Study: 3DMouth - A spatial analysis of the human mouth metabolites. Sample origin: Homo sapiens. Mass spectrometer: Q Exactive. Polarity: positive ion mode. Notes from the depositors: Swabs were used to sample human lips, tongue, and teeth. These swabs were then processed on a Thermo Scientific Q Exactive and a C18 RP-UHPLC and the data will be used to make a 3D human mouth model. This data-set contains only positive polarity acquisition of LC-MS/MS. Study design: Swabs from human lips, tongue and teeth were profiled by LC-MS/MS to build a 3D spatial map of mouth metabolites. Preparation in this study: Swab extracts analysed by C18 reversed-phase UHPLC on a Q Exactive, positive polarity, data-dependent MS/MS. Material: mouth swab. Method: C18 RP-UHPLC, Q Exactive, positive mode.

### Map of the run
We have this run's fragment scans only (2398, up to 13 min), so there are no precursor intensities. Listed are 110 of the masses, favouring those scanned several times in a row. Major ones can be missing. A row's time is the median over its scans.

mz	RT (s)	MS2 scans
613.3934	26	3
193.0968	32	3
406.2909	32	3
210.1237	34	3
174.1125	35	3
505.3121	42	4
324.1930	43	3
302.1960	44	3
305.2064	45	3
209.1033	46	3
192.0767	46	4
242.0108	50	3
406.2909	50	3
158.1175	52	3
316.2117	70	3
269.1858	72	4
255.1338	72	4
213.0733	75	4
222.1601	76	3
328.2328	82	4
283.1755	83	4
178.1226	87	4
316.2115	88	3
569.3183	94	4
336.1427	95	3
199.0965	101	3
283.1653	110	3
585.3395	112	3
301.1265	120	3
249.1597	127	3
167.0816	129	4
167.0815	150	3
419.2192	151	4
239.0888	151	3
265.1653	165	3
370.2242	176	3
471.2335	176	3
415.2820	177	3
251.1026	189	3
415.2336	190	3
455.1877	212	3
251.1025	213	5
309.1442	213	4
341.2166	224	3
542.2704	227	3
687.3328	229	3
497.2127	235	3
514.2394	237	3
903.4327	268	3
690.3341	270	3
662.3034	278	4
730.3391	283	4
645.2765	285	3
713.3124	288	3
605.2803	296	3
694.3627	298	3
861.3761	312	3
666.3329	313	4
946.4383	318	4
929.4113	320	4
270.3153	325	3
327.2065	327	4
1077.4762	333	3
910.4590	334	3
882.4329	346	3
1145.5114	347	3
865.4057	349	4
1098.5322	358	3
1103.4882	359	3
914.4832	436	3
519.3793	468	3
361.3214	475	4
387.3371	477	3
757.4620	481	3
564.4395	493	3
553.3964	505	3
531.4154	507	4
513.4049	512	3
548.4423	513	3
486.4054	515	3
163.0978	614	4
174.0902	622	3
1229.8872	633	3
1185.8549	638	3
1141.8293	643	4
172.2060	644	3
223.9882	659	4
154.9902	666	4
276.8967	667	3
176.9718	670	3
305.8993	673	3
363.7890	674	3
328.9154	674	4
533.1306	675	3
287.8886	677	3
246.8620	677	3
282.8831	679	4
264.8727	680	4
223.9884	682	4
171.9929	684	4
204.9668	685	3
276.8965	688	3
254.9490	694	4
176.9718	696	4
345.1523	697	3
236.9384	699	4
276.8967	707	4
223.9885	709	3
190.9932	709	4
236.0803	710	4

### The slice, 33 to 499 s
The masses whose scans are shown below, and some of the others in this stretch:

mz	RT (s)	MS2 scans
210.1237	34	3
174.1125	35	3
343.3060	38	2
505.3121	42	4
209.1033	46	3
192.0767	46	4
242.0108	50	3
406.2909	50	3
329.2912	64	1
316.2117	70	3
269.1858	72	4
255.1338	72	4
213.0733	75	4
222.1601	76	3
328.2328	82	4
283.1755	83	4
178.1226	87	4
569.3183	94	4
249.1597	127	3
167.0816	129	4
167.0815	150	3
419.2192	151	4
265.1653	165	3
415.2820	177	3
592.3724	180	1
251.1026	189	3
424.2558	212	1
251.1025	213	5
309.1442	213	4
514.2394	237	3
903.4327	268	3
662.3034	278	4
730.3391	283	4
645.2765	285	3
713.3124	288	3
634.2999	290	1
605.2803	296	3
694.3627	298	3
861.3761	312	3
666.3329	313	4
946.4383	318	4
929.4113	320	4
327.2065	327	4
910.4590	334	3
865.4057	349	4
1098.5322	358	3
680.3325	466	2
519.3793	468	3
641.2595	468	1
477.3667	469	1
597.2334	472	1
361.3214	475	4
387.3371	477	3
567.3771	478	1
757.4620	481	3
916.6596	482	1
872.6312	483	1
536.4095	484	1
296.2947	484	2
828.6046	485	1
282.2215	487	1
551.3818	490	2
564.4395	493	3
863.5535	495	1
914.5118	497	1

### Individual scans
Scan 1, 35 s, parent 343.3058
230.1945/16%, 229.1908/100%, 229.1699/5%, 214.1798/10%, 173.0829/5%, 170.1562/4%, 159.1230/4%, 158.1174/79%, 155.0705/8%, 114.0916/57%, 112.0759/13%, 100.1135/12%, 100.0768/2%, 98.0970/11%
Small ions: 100.1135 C6H14N+, 98.0970 C6H12N+. Ranked ion formulas (unconfirmed): C18H39N4O2+, score 0.10.

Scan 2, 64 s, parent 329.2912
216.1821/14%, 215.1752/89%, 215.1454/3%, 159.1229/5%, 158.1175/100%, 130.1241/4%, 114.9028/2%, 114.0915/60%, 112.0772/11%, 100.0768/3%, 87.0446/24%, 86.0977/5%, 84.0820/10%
Small ions: 87.0446 C4H7O2+, 86.0977 C5H12N+, 84.0820 C5H10N+. Ranked ion formulas (unconfirmed): C17H37N4O2+, score 0.38.

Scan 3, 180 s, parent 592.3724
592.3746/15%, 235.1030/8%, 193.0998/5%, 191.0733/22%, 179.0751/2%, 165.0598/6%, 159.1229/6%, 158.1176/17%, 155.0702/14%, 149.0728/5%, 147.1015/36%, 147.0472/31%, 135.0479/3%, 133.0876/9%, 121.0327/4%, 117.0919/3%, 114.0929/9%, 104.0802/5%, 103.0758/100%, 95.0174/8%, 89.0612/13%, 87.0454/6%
Small ions: 89.0612 C4H9O2+, 87.0454 C4H7O2+.

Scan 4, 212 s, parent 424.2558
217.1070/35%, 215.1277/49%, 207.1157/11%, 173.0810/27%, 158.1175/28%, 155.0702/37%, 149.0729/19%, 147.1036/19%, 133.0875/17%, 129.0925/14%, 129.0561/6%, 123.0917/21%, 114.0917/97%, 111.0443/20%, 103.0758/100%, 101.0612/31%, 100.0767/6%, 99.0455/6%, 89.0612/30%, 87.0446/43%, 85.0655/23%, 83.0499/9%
Ranked ion formulas (unconfirmed): C19H38NO9+, score 0.52. Assuming C19H38NO9+: fragment formulas: 217.1070 C10H17O5+, 215.1277 C11H19O4+, 207.1157 C16H15+, 158.1175 C8H16NO2+, 147.1036 C7H15O3+, 133.0875 C6H13O3+, 129.0925 C7H13O2+, 129.0561 C6H9O3+, 111.0443 C6H7O2+, 103.0758 C5H11O2+, 101.0612 C5H9O2+, 99.0455 C5H7O2+, 89.0612 C4H9O2+, 87.0446 C4H7O2+, 85.0655 C5H9O+, 83.0499 C5H7O+.

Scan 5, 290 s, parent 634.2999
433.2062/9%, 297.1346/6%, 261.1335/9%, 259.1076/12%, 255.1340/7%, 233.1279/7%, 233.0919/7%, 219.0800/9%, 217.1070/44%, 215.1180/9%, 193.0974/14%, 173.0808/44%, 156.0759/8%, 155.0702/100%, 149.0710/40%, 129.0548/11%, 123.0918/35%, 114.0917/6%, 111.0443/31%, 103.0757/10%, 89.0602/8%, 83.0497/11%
Ion formula probably C37H40N5O5+.
Annotated peaks:
- 83.0497 C5H7O+
- 103.0757 C5H11O2+
- 111.0443 C6H7O2+
- 114.0917 C6H12NO+
- 123.0918 C7H11N2+
- 129.0548 C6H9O3+
- 149.0710 C8H9N2O+
- 193.0974 C10H13N2O2+
- 215.1180 C13H15N2O+
- 219.0800 C16H11O+
- 233.0919 C12H13N2O3+
- 233.1279 C13H17N2O2+
- 255.1340 C12H19N2O4+
- 259.1076 C14H15N2O3+
- 261.1335 C13H17N4O2+
- 297.1346 C16H17N4O2+

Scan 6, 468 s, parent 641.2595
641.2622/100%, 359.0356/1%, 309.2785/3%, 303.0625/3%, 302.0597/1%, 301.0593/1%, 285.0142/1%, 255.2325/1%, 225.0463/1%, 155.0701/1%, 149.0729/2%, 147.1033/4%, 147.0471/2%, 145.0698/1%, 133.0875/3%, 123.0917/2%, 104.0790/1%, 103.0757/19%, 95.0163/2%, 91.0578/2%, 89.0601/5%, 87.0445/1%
Small ions: 89.0601 C4H9O2+, 87.0445 C4H7O2+.

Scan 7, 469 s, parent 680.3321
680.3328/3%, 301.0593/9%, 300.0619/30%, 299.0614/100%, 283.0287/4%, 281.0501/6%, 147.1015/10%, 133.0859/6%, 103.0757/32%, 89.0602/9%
Likely siloxane background ion.

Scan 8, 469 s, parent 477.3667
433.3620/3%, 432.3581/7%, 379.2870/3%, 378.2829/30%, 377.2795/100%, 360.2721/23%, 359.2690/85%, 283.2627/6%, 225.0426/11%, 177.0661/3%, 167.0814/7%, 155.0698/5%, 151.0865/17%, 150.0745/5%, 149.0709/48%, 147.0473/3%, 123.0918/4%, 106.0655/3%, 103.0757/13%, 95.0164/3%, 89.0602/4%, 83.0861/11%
Ion formula probably C28H49N2O4+.
Annotated peaks:
- 83.0861 C6H11+
- 103.0757 C5H11O2+
- 123.0918 C7H11N2+
- 149.0709 C8H9N2O+
- 151.0865 C8H11N2O+
- 167.0814 C8H11N2O2+
- 283.2627 C18H35O2+
- 359.2690 C22H35N2O2+
- 377.2795 C22H37N2O3+

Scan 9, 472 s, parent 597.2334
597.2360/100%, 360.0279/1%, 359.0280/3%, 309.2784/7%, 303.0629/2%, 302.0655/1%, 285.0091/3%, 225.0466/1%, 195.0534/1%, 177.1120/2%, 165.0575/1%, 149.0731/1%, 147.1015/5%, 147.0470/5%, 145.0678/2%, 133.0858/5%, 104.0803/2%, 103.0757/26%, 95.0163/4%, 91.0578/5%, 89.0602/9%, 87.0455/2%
Small ions: 89.0602 C4H9O2+, 87.0455 C4H7O2+.

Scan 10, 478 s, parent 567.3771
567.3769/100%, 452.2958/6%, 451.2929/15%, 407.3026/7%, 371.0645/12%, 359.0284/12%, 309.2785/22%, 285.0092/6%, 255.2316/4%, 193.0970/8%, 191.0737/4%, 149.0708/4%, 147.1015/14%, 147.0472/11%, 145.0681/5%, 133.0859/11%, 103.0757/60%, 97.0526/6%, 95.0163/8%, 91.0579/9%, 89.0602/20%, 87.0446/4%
Ion formula probably C32H52N2NaO5+. Another ion of the same compound would help confirm this.
Annotated peaks:
- 87.0446 C4H7O2+
- 103.0757 C5H11O2+
- 147.1015 C7H15O3+
- 255.2316 C16H31O2+
- 451.2929 C26H40N2NaO3+
- 567.3769 C32H52N2NaO5+ (precursor)

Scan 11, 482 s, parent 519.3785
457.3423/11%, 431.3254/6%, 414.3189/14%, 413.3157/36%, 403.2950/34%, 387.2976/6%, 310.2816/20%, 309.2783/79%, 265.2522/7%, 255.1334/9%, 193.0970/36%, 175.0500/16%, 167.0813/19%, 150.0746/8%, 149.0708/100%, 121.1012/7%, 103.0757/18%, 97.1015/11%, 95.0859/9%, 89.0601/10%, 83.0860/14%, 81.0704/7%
Small ions: 97.1015 C7H13+, 89.0601 C4H9O2+, 83.0860 C6H11+. Ranked ion formulas (unconfirmed): C30H51N2O5+, score 0.29.

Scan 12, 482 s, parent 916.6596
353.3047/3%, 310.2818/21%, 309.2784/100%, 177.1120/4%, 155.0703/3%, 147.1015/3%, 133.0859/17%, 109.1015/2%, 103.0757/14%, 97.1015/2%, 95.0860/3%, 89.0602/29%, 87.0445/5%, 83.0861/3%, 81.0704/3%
Likely CCCCCCCCC=CCCCCCCCC(=O)OCCOCCOCCOCCOCCOCCOCCOCCOCCOCCOCCOCCOCCOCCO or a close isomer (C46H90O16, [M+NH4]+).
Annotated peaks:
- 87.0445 C4H7O2+
- 89.0602 C4H9O2+
- 103.0757 C5H11O2+
- 133.0859 C6H13O3+
- 177.1120 C8H17O4+
- 309.2784 C20H37O2+

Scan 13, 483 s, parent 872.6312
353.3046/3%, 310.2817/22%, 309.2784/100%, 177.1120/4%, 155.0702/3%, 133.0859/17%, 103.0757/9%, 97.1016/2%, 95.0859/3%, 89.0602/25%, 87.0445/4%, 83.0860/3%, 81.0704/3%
Likely formula C44H86O15 ([M+NH4]+, ion C44H90NO15+).
Possible structures for C44H86O15 [M+NH4]+ (probability):
- 21% CCCCCCCCC=CCCCCCCCC(=O)OCCOCCOCCOCCOCCOCCOCCOCCOCCOCCOCCOCCOCCO (in silico)
- 79% something else
Annotated peaks:
- 89.0602 C4H9O2+
- 103.0757 C5H11O2+
- 133.0859 C6H13O3+
- 177.1120 C8H17O4+
- 309.2784 C20H37O2+

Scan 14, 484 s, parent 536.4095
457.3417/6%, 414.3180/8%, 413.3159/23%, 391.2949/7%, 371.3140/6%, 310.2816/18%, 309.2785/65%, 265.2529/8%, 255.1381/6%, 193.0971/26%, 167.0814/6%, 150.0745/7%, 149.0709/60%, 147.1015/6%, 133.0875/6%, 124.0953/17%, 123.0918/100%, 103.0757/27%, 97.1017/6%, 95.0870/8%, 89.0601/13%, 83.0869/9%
Small ions: 97.1017 C7H13+, 95.0870 C7H11+, 89.0601 C4H9O2+, 83.0869 C6H11+.

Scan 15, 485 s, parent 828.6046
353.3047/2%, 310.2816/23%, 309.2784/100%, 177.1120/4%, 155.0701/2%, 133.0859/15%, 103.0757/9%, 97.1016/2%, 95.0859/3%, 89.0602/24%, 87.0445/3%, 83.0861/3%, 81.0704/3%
Tentatively CCCCCCCCC=CCCCCCCCC(=O)OCCOCCOCCOCCOCCOCCOCCOCCOCCOCCOCCOCCO or a related isomer (C42H82O14, [M+NH4]+).
Annotated peaks:
- 89.0602 C4H9O2+
- 103.0757 C5H11O2+
- 133.0859 C6H13O3+
- 177.1120 C8H17O4+
- 309.2784 C20H37O2+

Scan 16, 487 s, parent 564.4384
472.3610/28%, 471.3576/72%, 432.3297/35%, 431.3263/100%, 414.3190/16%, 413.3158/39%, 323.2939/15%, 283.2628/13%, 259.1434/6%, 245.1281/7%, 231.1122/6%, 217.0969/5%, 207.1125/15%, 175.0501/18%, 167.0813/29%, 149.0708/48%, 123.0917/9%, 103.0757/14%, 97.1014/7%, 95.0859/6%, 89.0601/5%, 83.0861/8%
Ion formula probably C32H58N3O5+. Another ion of the same compound would help confirm this.
Annotated peaks:
- 83.0861 C6H11+
- 95.0859 C7H11+
- 97.1014 C7H13+
- 103.0757 C5H11O2+
- 123.0917 C7H11N2+
- 149.0708 C8H9N2O+
- 167.0813 C8H11N2O2+
- 175.0501 C9H7N2O2+
- 207.1125 C11H15N2O2+
- 217.0969 C12H13N2O2+
- 231.1122 C13H15N2O2+
- 245.1281 C14H17N2O2+
- 259.1434 C15H19N2O2+
- 283.2628 C18H35O2+
- 323.2939 C21H39O2+
- 431.3263 C26H43N2O3+
- 471.3576 C29H47N2O3+

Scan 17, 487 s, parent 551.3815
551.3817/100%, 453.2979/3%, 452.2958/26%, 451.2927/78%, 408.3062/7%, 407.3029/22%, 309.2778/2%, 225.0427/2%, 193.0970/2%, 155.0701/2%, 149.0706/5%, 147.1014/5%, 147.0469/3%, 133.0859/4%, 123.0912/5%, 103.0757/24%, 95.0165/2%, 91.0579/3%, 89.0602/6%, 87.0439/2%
Ion formula probably C32H52N2NaO4+. Another ion of the same compound would help confirm this.
Annotated peaks:
- 103.0757 C5H11O2+
- 147.1014 C7H15O3+
- 451.2927 C26H40N2NaO3+
- 551.3817 C32H52N2NaO4+ (precursor)

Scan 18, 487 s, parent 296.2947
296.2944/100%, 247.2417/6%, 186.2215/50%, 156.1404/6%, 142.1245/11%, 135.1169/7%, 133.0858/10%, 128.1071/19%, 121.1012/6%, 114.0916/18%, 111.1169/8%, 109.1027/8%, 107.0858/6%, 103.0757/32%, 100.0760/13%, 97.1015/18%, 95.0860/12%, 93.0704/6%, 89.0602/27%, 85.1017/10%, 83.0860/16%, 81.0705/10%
Likely formula C19H37NO ([M+H]+, ion C19H38NO+).
Annotated peaks:
- 81.0705 C6H9+
- 83.0860 C6H11+
- 85.1017 C6H13+
- 93.0704 C7H9+
- 95.0860 C7H11+
- 97.1015 C7H13+
- 100.0760 C5H10NO+
- 107.0858 C8H11+
- 109.1027 C8H13+
- 111.1169 C8H15+
- 114.0916 C6H12NO+
- 121.1012 C9H13+
- 128.1071 C7H14NO+
- 135.1169 C10H15+
- 142.1245 C8H16NO+
- 156.1404 C9H18NO+
- 186.2215 C12H28N+
- 247.2417 C18H31+
- 296.2944 C19H38NO+ (precursor)

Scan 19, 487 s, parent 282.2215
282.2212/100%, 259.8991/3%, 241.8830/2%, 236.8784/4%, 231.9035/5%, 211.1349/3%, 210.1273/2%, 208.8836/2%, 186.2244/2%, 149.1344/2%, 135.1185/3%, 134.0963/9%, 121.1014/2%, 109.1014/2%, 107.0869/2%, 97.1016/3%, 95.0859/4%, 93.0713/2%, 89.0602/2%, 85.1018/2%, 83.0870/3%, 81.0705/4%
Ion formula probably C20H28N+. This scan alone may not settle the call.
Annotated peaks:
- 81.0705 C6H9+
- 83.0870 C6H11+
- 85.1018 C6H13+
- 93.0713 C7H9+
- 95.0859 C7H11+
- 97.1016 C7H13+
- 107.0869 C8H11+
- 109.1014 C8H13+
- 121.1014 C9H13+
- 134.0963 C9H12N+
- 135.1185 C10H15+
- 149.1344 C11H17+
- 210.1273 C15H16N+
- 282.2212 C20H28N+ (precursor)

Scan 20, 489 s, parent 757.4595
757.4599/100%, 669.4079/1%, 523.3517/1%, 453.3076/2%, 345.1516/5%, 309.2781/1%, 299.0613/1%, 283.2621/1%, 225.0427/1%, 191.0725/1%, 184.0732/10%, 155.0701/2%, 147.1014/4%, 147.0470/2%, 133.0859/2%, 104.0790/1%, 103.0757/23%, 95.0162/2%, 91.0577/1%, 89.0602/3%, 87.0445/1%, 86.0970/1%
Small ions: 89.0602 C4H9O2+, 87.0445 C4H7O2+.

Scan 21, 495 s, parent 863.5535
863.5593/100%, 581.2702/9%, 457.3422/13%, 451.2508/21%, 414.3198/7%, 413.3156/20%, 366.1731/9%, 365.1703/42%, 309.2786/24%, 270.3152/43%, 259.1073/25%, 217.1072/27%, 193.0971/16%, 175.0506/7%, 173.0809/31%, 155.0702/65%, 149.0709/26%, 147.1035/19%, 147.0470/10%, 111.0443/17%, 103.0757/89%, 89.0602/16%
Small ions: 89.0602 C4H9O2+.

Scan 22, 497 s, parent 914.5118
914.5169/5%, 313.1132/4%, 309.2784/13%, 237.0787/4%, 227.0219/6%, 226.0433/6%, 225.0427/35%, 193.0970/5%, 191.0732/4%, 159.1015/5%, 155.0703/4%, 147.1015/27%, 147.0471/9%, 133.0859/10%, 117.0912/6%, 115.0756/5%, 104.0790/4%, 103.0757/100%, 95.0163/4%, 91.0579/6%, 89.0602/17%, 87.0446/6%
Small ions: 89.0602 C4H9O2+, 87.0446 C4H7O2+.

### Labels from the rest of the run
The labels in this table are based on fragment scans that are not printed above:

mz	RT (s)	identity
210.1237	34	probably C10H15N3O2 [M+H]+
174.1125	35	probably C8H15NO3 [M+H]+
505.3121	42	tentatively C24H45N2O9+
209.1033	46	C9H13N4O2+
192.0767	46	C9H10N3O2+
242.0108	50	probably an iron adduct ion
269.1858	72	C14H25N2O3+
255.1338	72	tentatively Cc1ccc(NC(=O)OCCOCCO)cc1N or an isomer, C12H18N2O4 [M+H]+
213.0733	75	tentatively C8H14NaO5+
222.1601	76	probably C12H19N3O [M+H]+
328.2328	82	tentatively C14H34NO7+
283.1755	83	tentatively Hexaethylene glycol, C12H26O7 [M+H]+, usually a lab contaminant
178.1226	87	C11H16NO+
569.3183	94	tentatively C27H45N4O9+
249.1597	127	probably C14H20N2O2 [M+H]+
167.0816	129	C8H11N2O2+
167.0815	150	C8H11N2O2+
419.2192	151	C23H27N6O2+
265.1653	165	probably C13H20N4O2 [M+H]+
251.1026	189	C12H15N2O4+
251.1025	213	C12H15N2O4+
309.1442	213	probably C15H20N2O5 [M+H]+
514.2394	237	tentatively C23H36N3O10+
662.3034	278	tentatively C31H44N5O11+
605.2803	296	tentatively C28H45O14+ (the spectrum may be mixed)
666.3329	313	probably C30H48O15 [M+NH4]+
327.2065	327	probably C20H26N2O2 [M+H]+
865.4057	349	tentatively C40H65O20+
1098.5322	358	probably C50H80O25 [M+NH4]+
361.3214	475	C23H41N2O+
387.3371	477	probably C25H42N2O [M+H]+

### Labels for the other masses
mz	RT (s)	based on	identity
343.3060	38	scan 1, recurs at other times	unknown (perhaps background, or a peak's tail)
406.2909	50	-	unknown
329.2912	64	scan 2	unknown
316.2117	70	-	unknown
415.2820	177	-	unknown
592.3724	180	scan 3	unknown
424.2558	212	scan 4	unknown
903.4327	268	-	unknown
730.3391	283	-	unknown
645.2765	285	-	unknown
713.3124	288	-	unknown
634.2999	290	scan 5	tentatively C37H40N5O5+
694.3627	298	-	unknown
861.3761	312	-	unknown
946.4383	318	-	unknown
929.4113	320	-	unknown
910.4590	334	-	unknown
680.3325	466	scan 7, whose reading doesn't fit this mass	likely a PEG-type polymer or detergent, in a series with steps of C2H4O
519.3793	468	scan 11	unknown
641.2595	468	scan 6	unknown
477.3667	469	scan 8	tentatively C28H49N2O4+
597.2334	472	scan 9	unknown
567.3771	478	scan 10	tentatively C32H52N2NaO5+
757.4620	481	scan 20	unknown
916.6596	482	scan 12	likely CCCCCCCCC=CCCCCCCCC(=O)OCCOCCOCCOCCOCCOCCOCCOCCOCCOCCOCCOCCOCCOCCO or an isomer, C46H90O16 [M+NH4]+, usually a lab contaminant
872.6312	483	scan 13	probably C44H86O15 [M+NH4]+
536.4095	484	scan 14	unknown
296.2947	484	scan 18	probably C19H37NO [M+H]+
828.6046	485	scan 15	tentatively CCCCCCCCC=CCCCCCCCC(=O)OCCOCCOCCOCCOCCOCCOCCOCCOCCOCCOCCOCCO or an isomer, C42H82O14 [M+NH4]+, usually a lab contaminant
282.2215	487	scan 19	tentatively C20H28N+
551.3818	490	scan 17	tentatively C32H52N2NaO4+
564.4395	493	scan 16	tentatively C32H58N3O5+
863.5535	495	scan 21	unknown
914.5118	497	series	likely a PEG-type polymer or detergent, in a series with steps of C2H4O